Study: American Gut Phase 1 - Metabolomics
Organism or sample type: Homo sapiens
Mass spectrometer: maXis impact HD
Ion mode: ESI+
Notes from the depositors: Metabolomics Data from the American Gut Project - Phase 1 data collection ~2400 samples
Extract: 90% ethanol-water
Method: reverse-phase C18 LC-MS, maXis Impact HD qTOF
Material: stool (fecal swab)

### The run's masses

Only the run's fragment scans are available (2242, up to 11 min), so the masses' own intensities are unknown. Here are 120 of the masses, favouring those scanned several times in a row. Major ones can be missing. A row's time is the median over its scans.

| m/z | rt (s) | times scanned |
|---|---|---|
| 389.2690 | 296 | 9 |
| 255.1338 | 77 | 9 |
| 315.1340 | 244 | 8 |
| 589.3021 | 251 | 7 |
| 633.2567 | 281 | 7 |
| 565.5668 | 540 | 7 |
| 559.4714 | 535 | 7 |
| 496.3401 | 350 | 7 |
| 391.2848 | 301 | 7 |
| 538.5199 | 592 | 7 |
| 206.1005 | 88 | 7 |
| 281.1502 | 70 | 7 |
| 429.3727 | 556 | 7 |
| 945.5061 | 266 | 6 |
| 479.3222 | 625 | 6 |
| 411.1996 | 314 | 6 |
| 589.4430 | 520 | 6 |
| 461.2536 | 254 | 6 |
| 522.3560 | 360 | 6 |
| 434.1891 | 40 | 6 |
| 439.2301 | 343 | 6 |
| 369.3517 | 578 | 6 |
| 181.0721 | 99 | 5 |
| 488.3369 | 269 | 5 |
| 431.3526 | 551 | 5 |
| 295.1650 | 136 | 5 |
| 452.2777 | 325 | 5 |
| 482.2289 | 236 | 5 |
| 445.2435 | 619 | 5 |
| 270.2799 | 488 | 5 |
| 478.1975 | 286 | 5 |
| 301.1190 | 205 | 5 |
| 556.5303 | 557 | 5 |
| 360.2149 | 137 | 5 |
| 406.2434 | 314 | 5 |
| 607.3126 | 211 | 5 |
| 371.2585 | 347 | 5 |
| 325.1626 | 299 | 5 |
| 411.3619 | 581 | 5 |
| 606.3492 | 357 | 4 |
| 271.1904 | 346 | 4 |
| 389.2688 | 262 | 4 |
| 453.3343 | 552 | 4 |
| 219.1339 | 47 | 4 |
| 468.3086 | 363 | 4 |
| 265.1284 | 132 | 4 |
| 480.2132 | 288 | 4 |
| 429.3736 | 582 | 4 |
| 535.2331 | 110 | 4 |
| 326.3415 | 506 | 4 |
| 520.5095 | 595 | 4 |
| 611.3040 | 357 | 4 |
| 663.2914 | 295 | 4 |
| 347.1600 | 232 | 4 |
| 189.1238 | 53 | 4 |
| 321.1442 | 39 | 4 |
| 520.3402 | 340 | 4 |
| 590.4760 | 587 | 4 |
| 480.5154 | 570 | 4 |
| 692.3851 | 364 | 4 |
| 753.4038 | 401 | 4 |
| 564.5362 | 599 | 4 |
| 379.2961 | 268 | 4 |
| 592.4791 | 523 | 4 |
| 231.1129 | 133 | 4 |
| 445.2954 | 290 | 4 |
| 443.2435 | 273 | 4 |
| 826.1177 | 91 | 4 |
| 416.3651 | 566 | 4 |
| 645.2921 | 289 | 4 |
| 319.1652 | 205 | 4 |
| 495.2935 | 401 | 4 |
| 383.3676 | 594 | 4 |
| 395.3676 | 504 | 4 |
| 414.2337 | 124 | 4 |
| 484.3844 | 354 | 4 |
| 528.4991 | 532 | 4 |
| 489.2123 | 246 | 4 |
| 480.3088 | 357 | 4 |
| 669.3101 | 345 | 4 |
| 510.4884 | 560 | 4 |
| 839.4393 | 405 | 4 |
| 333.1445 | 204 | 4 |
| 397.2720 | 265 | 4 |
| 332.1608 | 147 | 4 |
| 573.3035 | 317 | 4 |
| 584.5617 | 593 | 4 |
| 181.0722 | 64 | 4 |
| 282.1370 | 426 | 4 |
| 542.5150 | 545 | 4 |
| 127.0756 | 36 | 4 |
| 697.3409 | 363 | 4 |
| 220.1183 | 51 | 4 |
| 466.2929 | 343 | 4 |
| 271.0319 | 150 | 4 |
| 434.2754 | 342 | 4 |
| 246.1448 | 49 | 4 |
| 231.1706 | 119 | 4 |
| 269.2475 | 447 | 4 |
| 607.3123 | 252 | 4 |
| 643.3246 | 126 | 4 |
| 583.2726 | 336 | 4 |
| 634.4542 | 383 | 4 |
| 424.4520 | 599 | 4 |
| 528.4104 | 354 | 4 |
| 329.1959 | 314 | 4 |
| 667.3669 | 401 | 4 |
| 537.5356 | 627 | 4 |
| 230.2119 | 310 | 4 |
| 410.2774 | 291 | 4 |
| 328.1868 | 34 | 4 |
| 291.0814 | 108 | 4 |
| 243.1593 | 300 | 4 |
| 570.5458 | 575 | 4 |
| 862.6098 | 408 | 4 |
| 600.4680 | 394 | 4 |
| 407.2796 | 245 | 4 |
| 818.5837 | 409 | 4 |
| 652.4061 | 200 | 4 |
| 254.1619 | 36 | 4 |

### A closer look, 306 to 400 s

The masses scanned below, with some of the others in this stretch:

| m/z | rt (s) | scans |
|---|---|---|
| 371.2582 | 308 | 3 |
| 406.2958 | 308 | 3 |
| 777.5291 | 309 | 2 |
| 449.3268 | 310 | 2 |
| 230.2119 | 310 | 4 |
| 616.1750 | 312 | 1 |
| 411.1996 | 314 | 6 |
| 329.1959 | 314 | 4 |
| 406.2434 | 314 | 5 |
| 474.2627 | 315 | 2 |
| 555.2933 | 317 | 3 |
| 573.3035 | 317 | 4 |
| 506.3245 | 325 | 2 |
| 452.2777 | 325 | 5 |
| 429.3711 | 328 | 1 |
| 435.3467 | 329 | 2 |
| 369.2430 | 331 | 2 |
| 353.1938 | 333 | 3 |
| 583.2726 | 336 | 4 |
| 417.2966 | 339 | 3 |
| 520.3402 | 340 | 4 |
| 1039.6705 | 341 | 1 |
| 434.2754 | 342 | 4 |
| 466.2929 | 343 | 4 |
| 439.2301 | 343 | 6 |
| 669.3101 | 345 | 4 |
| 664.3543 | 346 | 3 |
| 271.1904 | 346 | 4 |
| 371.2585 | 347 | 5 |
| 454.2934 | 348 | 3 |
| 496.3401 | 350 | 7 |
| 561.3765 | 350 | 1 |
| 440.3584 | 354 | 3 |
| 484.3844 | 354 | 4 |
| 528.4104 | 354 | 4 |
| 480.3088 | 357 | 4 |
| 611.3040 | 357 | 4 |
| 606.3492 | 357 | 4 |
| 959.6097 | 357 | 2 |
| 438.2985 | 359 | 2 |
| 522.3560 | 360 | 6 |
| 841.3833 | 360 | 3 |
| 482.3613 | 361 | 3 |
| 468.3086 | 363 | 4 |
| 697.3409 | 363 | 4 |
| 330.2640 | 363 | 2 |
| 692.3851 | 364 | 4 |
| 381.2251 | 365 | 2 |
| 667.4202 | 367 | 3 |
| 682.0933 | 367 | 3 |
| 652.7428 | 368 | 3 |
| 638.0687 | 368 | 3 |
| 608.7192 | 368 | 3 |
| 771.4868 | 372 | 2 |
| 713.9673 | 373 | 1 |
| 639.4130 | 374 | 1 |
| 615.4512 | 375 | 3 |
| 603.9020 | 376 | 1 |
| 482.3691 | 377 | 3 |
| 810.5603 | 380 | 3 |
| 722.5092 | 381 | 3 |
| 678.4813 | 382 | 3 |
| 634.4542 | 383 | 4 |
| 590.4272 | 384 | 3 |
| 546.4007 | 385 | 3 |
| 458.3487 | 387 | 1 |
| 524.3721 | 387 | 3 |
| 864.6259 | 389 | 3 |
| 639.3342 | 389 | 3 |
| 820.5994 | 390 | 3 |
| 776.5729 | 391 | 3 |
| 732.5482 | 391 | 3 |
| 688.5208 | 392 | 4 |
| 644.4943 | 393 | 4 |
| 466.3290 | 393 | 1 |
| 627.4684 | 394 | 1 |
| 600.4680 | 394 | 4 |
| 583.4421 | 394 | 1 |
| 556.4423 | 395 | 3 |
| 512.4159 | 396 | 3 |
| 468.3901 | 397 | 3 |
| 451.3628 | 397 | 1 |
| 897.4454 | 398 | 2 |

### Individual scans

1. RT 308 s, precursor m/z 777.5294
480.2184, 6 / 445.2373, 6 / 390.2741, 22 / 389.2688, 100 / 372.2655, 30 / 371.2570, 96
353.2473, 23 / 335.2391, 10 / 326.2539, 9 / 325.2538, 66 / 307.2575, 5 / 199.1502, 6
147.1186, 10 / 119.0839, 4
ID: The ion is C48H73O8+. Estimated probability 1.00. Likely class: Steroids and steroid derivatives.
Assigned peaks:
  325.2538 = C23H33O+
  353.2473 = C24H33O2+
  372.2655 = C24H36O3+•
  389.2688 = C24H37O4+
  445.2373 = C29H33O4+

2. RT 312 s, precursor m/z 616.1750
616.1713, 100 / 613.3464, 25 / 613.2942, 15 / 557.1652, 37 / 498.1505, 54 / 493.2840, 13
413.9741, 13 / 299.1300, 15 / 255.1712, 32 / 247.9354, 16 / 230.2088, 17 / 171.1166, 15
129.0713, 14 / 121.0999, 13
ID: Fragments with one fitting formula: 171.1166 C13H15+.

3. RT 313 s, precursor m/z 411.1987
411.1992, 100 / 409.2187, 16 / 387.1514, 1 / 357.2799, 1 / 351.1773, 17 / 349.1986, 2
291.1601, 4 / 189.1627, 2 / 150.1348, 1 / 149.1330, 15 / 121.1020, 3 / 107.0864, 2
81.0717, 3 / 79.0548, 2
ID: Ion C19H32NaO8+, likely [M+Na]+ of C19H32O8; structure open. Estimated probability 0.95. Likely class: Carboxylic acids and derivatives.
Assigned peaks:
  79.0548 = C6H7+
  107.0864 = C8H11+
  121.1020 = C9H13+
  149.1330 = C11H17+
  291.1601 = C17H23O4+
  349.1986 = C18H30NaO5+
  351.1773 = C17H28NaO6+
  411.1992 = precursor

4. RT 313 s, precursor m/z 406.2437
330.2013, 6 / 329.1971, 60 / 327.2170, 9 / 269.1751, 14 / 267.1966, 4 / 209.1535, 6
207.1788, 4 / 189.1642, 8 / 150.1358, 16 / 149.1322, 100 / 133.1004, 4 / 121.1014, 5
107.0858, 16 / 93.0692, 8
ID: Elutes with scan 3, and the two masses fit one molecule, C19H32O8, as [M+Na]+ there and [M+NH4]+ here. So this ion is probably C19H36NO8+.
Assigned peaks:
  93.0692 = C7H9+
  107.0858 = C8H11+
  121.1014 = C9H13+
  149.1322 = C11H17+
  189.1642 = C14H21+
  209.1535 = C13H21O2+
  269.1751 = C15H25O4+
  327.2170 = C18H31O5+
  329.1971 = C17H29O6+

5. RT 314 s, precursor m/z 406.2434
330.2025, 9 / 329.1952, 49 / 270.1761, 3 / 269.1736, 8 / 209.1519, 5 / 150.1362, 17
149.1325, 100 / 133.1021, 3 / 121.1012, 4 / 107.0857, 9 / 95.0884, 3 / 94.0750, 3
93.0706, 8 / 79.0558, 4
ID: Appears at about the same time as scan 3, and the two masses fit one molecule, C19H32O8, as [M+Na]+ there and [M+NH4]+ here. So this ion is probably C19H36NO8+.
Assigned peaks:
  93.0706 = C7H9+
  107.0857 = C8H11+
  149.1325 = C11H17+

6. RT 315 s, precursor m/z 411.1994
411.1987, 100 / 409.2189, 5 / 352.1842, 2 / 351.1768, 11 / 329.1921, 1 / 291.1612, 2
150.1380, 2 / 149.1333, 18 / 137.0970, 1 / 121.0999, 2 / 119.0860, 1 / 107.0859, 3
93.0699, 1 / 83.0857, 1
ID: Ion C19H32NaO8+, likely [M+Na]+ of C19H32O8; structure open. Estimated probability 0.96. Likely class: Carboxylic acids and derivatives.
Assigned peaks:
  83.0857 = C6H11+
  93.0699 = C7H9+
  107.0859 = C8H11+
  119.0860 = C9H11+
  137.0970 = C9H13O+
  149.1333 = C11H17+
  411.1987 = precursor

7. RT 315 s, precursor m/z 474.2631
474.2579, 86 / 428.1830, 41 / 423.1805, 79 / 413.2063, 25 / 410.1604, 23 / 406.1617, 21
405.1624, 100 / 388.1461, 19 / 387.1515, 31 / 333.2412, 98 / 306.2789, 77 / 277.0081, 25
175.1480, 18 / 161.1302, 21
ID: LPE 18:4, C23H40NO7P, [M+H]+; lysophosphatidylethanolamine by its class-specific fragments.
Assigned peaks:
  175.1480 = C13H19+
  306.2789 = C20H36NO+
  474.2579 = precursor

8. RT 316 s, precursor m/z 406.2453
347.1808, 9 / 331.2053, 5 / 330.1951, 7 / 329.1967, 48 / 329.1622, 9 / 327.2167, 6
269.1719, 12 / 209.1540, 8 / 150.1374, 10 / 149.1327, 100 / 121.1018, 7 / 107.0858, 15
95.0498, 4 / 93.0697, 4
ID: Appears at about the same time as scan 3, and together they fit one molecule, C19H32O8, as [M+Na]+ there and [M+NH4]+ here. The ion is then C19H36NO8+.
Assigned peaks:
  93.0697 = C7H9+
  95.0498 = C6H7O+
  107.0858 = C8H11+
  121.1018 = C9H13+
  149.1327 = C11H17+
  209.1540 = C13H21O2+
  327.2167 = C18H31O5+
  329.1967 = C17H29O6+

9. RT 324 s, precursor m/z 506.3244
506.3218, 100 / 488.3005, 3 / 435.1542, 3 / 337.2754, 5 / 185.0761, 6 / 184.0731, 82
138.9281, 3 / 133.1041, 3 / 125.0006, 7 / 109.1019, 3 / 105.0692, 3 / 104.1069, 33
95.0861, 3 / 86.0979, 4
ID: lysophosphatidylcholine; LPC 17:2; C25H48NO7P; [M+H]+.
Assigned peaks:
  104.1069 = C5H14NO+
  125.0006 = C2H6O4P+
  184.0731 = C5H15NO4P+
  337.2754 = C21H37O3+
  506.3218 = precursor

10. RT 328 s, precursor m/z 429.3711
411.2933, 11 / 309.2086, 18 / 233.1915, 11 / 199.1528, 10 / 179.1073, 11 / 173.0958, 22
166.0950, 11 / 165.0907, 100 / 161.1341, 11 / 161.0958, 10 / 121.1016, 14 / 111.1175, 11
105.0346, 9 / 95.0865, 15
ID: Ion C29H49O2+, likely [M+H]+ of C29H48O2; structure open. This scan alone may not settle the call. Estimated probability 0.71.
Assigned peaks:
  95.0865 = C7H11+
  105.0346 = C7H5O+
  111.1175 = C8H15+
  121.1016 = C9H13+
  161.0958 = C11H13O+
  165.0907 = C10H13O2+
  173.0958 = C12H13O+
  179.1073 = C11H15O2+
Ranked candidates for C29H48O2 [M+H]+:
  Cc1c(C)c2c(c(C)c1O)CCC(C)(C=CCC(C)CCCC(C)CCCC(C)C)O2, p=0.15
  Cc1c(C)c2c(c(C)c1O)CCC(C)(CCCC(C)CCCC(C)CCC1CC1C)O2, p=0.04
  C=C(C)C(CCC(C)CCCC(C)C)CCC1(C)CCc2c(C)c(O)c(C)c(C)c2O1, p=0.04
  CCCCCCCCCCCCCC=CCC1(C)CCc2c(C)c(O)c(C)c(C)c2O1, p=0.03
  none of these, p=0.74

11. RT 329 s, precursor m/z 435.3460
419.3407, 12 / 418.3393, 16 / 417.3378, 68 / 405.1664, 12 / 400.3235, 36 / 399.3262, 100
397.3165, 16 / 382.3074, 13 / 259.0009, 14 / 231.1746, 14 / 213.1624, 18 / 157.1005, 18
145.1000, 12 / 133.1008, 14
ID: The ion is C27H47O4+. Estimated probability 0.97. Likely class: Steroids and steroid derivatives.
Assigned peaks:
  133.1008 = C10H13+
  231.1746 = C16H23O+
  399.3262 = C27H43O2+
  417.3378 = C27H45O3+

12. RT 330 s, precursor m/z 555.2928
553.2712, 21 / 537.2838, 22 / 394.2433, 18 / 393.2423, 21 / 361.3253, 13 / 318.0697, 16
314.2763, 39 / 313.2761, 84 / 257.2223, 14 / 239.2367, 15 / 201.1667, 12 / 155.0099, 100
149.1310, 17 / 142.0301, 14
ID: Best ion formula, uncertain: C30H44NaO8+.

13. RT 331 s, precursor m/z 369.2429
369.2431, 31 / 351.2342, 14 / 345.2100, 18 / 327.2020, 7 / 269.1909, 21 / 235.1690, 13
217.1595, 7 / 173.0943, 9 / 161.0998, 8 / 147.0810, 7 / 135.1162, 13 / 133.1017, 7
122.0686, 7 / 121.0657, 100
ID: Ion C24H33O3+, likely [M+H]+ of C24H32O3; structure open. Estimated probability 0.94.
Assigned peaks:
  121.0657 = C8H9O+
  133.1017 = C10H13+
  135.1162 = C10H15+
  147.0810 = C10H11O+
  217.1595 = C15H21O+
  235.1690 = C15H23O2+
  269.1909 = C19H25O+
  369.2431 = precursor
Ranked candidates for C24H32O3 [M+H]+:
  CC(C=CC(=O)O)C1CCC2C3CCC4=CC(=O)C=CC4(C)C3CCC12C, p=0.47
  none of these, p=0.53

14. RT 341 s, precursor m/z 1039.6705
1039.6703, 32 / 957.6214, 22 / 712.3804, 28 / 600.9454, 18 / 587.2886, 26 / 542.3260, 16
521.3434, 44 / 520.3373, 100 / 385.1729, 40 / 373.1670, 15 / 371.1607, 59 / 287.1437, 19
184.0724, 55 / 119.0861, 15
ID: The ion is C52H101N2O14P2+. Another ion of the same compound would help confirm this.

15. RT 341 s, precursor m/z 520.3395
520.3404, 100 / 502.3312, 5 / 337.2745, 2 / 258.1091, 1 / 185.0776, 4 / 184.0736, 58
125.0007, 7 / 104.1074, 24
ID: Level 3: LPC 18:2 | C26H50NO7P | [M+H]+.
Assigned peaks:
  104.1074 = C5H14NO+
  125.0007 = C2H6O4P+
  184.0736 = C5H15NO4P+
  502.3312 = C26H49NO6P+
  520.3404 = precursor

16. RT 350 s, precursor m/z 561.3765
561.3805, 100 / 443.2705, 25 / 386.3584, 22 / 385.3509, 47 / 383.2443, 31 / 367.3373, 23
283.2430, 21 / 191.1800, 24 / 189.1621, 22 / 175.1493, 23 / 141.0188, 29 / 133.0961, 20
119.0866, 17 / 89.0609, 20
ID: Fragments with one fitting formula: 141.0188 C6H5O4+.

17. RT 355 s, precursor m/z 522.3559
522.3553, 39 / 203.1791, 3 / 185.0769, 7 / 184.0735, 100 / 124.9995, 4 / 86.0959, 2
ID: The ion is C26H53NO7P+. Estimated probability 1.00. Likely class: Glycerophospholipids.
Assigned peaks:
  184.0735 = C5H15NO4P+
  522.3553 = precursor

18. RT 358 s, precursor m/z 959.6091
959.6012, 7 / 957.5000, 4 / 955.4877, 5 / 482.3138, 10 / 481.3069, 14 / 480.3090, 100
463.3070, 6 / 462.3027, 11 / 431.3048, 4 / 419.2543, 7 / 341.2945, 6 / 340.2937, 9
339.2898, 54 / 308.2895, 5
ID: The ion is C46H93N2O14P2+. Estimated probability 0.97.
Assigned peaks:
  339.2898 = C21H39O3+
  419.2543 = C23H35N2O5+
  462.3027 = C30H40NO3+
  480.3090 = C23H47NO7P+
  481.3069 = C29H41N2O4+
  959.6012 = precursor

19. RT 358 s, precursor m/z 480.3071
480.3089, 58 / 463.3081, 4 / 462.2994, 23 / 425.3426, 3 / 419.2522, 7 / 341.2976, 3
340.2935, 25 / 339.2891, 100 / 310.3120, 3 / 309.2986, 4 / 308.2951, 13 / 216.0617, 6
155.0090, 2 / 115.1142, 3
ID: Level 3: LPE 18:1 | C23H46NO7P | [M+H]+.
Assigned peaks:
  308.2951 = C20H38NO+
  339.2891 = C21H39O3+
  462.2994 = C23H45NO6P+
  480.3089 = precursor

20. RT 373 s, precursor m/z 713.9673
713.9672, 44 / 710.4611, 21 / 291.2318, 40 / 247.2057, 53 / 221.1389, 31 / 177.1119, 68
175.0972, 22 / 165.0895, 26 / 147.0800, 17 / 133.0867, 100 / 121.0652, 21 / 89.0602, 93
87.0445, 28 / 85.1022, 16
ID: Fragments with one fitting formula: 133.0867 C6H13O3+, 121.0652 C8H9O+, 89.0602 C4H9O2+, 87.0445 C4H7O2+.

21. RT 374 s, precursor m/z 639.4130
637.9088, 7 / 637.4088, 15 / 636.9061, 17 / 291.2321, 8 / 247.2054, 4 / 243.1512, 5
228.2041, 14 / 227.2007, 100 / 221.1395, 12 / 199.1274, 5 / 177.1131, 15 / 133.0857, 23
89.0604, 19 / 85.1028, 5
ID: Best ion formula, uncertain: C35H59O10+. This scan alone may not settle the call. Estimated probability 0.54.
Assigned peaks:
  227.2007 = C14H27O2+
  247.2054 = C17H27O+
  291.2321 = C19H31O2+
Ranked candidates for C35H58O10 [M+H]+:
  CCCCCCC1C(=O)OC(C)C(O)C=CC=CC=CC=CC=C(C)C(O)CC(O)CC(O)CC(O)CC(O)CC(O)CC1O, p=0.27
  none of these, p=0.73

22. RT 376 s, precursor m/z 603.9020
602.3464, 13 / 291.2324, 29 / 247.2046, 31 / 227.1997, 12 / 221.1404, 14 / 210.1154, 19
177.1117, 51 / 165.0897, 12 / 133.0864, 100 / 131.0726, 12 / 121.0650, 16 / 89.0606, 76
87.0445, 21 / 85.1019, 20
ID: Fragments with one fitting formula: 133.0864 C6H13O3+, 121.0650 C8H9O+, 87.0445 C4H7O2+, 85.1019 C6H13+.

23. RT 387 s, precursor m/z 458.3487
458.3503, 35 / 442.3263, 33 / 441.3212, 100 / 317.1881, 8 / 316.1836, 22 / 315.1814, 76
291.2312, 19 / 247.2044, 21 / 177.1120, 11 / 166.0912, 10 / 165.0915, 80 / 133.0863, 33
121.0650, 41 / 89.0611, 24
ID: Ion C25H48NO6+, likely [M+NH4]+ of C25H44O6; structure open. Estimated probability 0.94.
Assigned peaks:
  121.0650 = C8H9O+
  165.0915 = C10H13O2+
  315.1814 = C16H27O6+
  441.3212 = C25H45O6+
  458.3503 = precursor
Ranked candidates for C25H44O6 [M+NH4]+:
  CCCCCCC(C)(C)c1ccc(OCCOCCOCCOCCOCCO)cc1, p=0.50
  CCCCCCCCCc1ccc(OCCOCCOCCOCCOCCO)cc1, p=0.06
  CCC(C)CCC(CC)c1ccc(OCCOCCOCCOCCOCCO)cc1, p=0.04
  CCCCCC(C)(CC)c1ccc(OCCOCCOCCOCCOCCO)cc1, p=0.04
  none of these, p=0.36

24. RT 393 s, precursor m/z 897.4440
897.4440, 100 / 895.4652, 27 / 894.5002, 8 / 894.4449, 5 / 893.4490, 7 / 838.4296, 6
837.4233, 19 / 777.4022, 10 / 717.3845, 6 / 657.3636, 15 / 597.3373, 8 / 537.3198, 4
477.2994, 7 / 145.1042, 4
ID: Best ion formula, uncertain: C43H70NaO18+. This scan alone may not settle the call.

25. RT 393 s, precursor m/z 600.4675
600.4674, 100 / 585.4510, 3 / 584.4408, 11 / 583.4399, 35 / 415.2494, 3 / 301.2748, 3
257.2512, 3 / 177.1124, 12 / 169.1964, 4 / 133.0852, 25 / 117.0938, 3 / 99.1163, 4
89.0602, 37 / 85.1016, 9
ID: Tentatively Polidocanol, CCCCCCCCCCCCOCCOCCOCCOCCOCCOCCOCCOCCOCCO or a related isomer (C30H62O10, [M+NH4]+).

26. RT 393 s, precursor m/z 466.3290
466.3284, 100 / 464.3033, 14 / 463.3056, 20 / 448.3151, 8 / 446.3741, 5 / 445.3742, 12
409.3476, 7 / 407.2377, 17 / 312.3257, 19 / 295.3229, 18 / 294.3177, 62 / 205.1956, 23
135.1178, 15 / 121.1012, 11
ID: The ion is C23H49NO6P+. This scan alone may not settle the call.

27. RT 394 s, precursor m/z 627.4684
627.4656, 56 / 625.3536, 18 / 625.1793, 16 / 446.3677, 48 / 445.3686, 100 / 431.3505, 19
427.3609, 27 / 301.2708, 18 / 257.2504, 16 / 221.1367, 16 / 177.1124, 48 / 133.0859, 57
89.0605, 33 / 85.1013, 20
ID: The ion is C32H67O11+. This scan alone may not settle the call.

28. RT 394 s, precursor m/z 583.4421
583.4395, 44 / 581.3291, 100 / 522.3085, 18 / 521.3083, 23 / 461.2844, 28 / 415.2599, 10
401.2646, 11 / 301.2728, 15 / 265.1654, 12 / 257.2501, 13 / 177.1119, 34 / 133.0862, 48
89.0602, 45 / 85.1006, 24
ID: Comes out with scan 25, and the two masses fit one molecule, C30H62O10, as [M+NH4]+ there and [M+H]+ here. The ion is then C30H63O10+.

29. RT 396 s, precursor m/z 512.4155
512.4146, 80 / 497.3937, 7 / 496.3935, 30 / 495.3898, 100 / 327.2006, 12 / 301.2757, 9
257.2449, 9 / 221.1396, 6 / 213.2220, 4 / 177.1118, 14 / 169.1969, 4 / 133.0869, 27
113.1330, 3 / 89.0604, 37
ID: Tentatively Dodecylheptaglycol, CCCCCCCCCCCCOCCOCCOCCOCCOCCOCCOCCO or a related isomer (C26H54O8, [M+NH4]+). Estimated probability 0.69. Likely class: Organooxygen compounds.
Assigned peaks:
  89.0604 = C4H9O2+
  133.0869 = C6H13O3+
  177.1118 = C8H17O4+
  213.2220 = C14H29O+
  221.1396 = C10H21O5+
  495.3898 = C26H55O8+
  512.4146 = precursor

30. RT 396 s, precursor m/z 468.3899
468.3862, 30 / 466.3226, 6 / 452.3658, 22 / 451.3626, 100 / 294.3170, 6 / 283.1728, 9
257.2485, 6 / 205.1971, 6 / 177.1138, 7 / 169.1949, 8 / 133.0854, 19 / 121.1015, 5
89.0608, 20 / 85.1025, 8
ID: Ion C24H54NO7+, likely [M+NH4]+ of C24H50O7; structure open. This scan alone may not settle the call. Estimated probability 0.70.
Assigned peaks:
  121.1015 = C9H13+
  169.1949 = C12H25+
  257.2485 = C16H33O2+
  451.3626 = C24H51O7+
  468.3862 = precursor
Ranked candidates for C24H50O7 [M+NH4]+:
  Hexaethylene glycol monododecyl ether, CCCCCCCCCCCCOCCOCCOCCOCCOCCOCCO, p=0.24
  none of these, p=0.76

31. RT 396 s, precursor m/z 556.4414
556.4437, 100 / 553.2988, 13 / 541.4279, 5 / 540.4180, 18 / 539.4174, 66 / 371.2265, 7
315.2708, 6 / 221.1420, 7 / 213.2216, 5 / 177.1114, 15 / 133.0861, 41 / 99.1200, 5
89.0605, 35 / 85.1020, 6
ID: Tentatively Octaethylene glycol monododecyl ether, CCCCCCCCCCCCOCCOCCOCCOCCOCCOCCOCCOCCO or a related isomer (C28H58O9, [M+NH4]+). Estimated probability 0.61.
Assigned peaks:
  85.1020 = C6H13+
  89.0605 = C4H9O2+
  133.0861 = C6H13O3+
  213.2216 = C14H29O+
  221.1420 = C13H19NO2+•
  539.4174 = C28H59O9+
  556.4437 = precursor

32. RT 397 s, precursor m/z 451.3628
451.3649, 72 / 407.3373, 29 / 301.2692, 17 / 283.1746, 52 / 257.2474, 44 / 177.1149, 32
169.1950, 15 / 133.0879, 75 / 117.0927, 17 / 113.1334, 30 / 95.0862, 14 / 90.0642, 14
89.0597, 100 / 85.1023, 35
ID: Comes out with scan 30, and the two masses fit one molecule, C24H50O7, as [M+NH4]+ there and [M+H]+ here. Tentatively Hexaethylene glycol monododecyl ether, CCCCCCCCCCCCOCCOCCOCCOCCOCCOCCO or a related isomer (C24H50O7, [M+H]+). Estimated probability 0.52. Likely class: Organooxygen compounds. This scan alone may not settle the call.
Assigned peaks:
  85.1023 = C6H13+
  95.0862 = C7H11+
  113.1334 = C8H17+
  169.1950 = C12H25+
  257.2474 = C16H33O2+
  407.3373 = C22H47O6+
  451.3649 = precursor

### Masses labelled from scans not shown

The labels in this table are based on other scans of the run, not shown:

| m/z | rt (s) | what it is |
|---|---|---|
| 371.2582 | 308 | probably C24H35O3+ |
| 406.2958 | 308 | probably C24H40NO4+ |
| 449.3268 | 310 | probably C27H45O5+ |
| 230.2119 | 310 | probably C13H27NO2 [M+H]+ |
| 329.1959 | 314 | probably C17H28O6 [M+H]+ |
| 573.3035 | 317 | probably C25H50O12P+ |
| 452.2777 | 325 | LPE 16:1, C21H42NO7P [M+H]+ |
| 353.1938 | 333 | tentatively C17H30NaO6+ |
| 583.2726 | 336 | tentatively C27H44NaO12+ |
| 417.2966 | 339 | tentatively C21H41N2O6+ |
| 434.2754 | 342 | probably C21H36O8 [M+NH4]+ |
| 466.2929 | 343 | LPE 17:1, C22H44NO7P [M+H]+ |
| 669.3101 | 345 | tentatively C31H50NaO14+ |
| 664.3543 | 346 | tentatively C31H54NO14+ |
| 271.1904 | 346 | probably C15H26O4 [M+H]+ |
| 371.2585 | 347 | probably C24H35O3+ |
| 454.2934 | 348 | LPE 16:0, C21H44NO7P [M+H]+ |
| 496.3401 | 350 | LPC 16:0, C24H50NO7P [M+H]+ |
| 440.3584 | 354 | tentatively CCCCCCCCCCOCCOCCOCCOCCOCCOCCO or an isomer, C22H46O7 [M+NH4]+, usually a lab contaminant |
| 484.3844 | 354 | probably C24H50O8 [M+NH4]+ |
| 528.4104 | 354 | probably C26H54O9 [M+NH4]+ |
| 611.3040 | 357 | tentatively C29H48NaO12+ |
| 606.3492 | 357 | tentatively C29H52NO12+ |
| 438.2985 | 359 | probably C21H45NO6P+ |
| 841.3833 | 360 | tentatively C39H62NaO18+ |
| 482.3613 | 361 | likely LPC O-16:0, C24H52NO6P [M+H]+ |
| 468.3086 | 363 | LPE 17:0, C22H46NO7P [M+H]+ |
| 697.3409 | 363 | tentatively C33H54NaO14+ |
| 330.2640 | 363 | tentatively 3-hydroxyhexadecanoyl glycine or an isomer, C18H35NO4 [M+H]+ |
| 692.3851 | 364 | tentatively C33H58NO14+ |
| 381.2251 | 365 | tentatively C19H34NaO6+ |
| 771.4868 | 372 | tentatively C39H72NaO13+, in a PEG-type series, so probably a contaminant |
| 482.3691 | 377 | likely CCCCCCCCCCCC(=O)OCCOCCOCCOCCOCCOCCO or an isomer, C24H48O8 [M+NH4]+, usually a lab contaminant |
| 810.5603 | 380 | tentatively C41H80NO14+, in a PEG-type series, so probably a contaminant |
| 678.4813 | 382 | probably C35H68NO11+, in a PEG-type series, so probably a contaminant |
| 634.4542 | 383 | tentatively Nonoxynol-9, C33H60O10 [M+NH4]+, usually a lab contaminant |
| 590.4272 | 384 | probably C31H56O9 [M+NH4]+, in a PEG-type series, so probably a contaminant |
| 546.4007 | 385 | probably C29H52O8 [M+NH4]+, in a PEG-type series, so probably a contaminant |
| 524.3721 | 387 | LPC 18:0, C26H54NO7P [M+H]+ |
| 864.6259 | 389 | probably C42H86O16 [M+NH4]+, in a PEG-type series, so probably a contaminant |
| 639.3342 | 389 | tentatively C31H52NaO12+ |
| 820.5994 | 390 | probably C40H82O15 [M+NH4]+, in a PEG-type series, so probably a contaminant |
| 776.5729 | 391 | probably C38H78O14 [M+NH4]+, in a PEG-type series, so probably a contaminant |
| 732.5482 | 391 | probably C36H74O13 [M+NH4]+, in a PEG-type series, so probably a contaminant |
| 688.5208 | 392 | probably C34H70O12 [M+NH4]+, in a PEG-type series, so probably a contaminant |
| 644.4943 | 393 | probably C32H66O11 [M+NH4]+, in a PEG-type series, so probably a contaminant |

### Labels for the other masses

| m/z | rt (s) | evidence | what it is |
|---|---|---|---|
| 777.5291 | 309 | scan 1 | C48H73O8+ |
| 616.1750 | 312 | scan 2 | unknown |
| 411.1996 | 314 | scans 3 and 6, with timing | probably [M+Na]+ of the molecule that gives 406.2434 (C19H32O8) |
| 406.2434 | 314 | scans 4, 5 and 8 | probably C19H32O8 [M+NH4]+ |
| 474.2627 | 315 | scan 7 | LPE 18:4, C23H40NO7P [M+H]+ |
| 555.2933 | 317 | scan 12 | tentatively C30H44NaO8+ |
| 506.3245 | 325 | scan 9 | LPC 17:2, C25H48NO7P [M+H]+ |
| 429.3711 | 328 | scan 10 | probably C29H48O2 [M+H]+ |
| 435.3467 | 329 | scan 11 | C27H47O4+ |
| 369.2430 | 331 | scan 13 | probably C24H32O3 [M+H]+ |
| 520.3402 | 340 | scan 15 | LPC 18:2, C26H50NO7P [M+H]+ |
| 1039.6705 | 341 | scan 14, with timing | probably [2M+H]+ of the molecule that gives 520.3402 (LPC 18:2) |
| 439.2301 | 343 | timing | probably [M+Na]+ of the molecule that gives 434.2754 (C21H36O8) |
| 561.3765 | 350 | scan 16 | unknown |
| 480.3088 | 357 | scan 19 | LPE 18:1, C23H46NO7P [M+H]+ |
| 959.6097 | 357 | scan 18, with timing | probably [2M+H]+ of the molecule that gives 480.3088 (LPE 18:1) |
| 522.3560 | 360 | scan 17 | C26H53NO7P+ |
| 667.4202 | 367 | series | likely an ethoxylated polymer, one of a series with steps of C2H4O |
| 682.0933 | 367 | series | likely an ethoxylated polymer, one of a series with steps of C2H4O |
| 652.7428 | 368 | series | likely an ethoxylated polymer, one of a series with steps of C2H4O |
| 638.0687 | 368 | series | likely an ethoxylated polymer, one of a series with steps of C2H4O |
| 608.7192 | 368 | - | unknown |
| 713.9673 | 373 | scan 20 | unknown |
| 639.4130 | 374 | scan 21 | tentatively C35H59O10+ |
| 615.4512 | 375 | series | likely an ethoxylated polymer, one of a series with steps of C2H4O |
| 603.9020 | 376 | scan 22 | unknown |
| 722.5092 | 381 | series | likely an ethoxylated polymer, one of a series with steps of C2H4O |
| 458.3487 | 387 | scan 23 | probably C25H44O6 [M+NH4]+, in a PEG-type series, so probably a contaminant |
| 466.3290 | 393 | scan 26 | probably C23H49NO6P+ |
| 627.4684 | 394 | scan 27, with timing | probably [M+H]+ of the molecule that gives 644.4943 (C32H66O11), in a PEG-type series, so probably a contaminant |
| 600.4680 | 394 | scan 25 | tentatively Polidocanol or an isomer, C30H62O10 [M+NH4]+, usually a lab contaminant |
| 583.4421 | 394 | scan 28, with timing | probably [M+H]+ of the molecule that gives 600.4680 (tentatively Polidocanol or an isomer), usually a lab contaminant |
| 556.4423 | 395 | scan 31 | tentatively Octaethylene glycol monododecyl ether or an isomer, C28H58O9 [M+NH4]+, usually a lab contaminant |
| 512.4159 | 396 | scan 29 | tentatively Dodecylheptaglycol or an isomer, C26H54O8 [M+NH4]+, usually a lab contaminant |
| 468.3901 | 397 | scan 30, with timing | probably [M+NH4]+ of the molecule that gives 451.3628 (tentatively Hexaethylene glycol monododecyl ether or an isomer), usually a lab contaminant |
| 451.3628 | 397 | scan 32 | tentatively Hexaethylene glycol monododecyl ether or an isomer, C24H50O7 [M+H]+, usually a lab contaminant |
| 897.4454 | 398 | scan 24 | tentatively C43H70NaO18+ |

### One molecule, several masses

- At 314 s, 2 masses probably come from one molecule, C19H32O8: 406.2434 [M+NH4]+ and 411.1996 [M+Na]+.
- At 340 s, 2 masses probably come from one molecule, LPC 18:2 (C26H50NO7P): 520.3402 [M+H]+ and 1039.6705 [2M+H]+.
- At 342 s, 2 masses probably come from one molecule, C21H36O8: 434.2754 [M+NH4]+ and 439.2301 [M+Na]+.
- At 357 s, 2 masses probably come from one molecule, LPE 18:1 (C23H46NO7P): 480.3088 [M+H]+ and 959.6097 [2M+H]+.
- At 393 s, 2 masses probably come from one molecule, C32H66O11, in a PEG-type series, so probably a contaminant: 644.4943 [M+NH4]+ and 627.4684 [M+H]+.
- At 394 s, 2 masses probably come from one molecule, tentatively Polidocanol or an isomer (C30H62O10), usually a lab contaminant: 600.4680 [M+NH4]+ and 583.4421 [M+H]+.
- At 397 s, 2 masses probably come from one molecule, tentatively Hexaethylene glycol monododecyl ether or an isomer (C24H50O7), usually a lab contaminant: 451.3628 [M+H]+ and 468.3901 [M+NH4]+.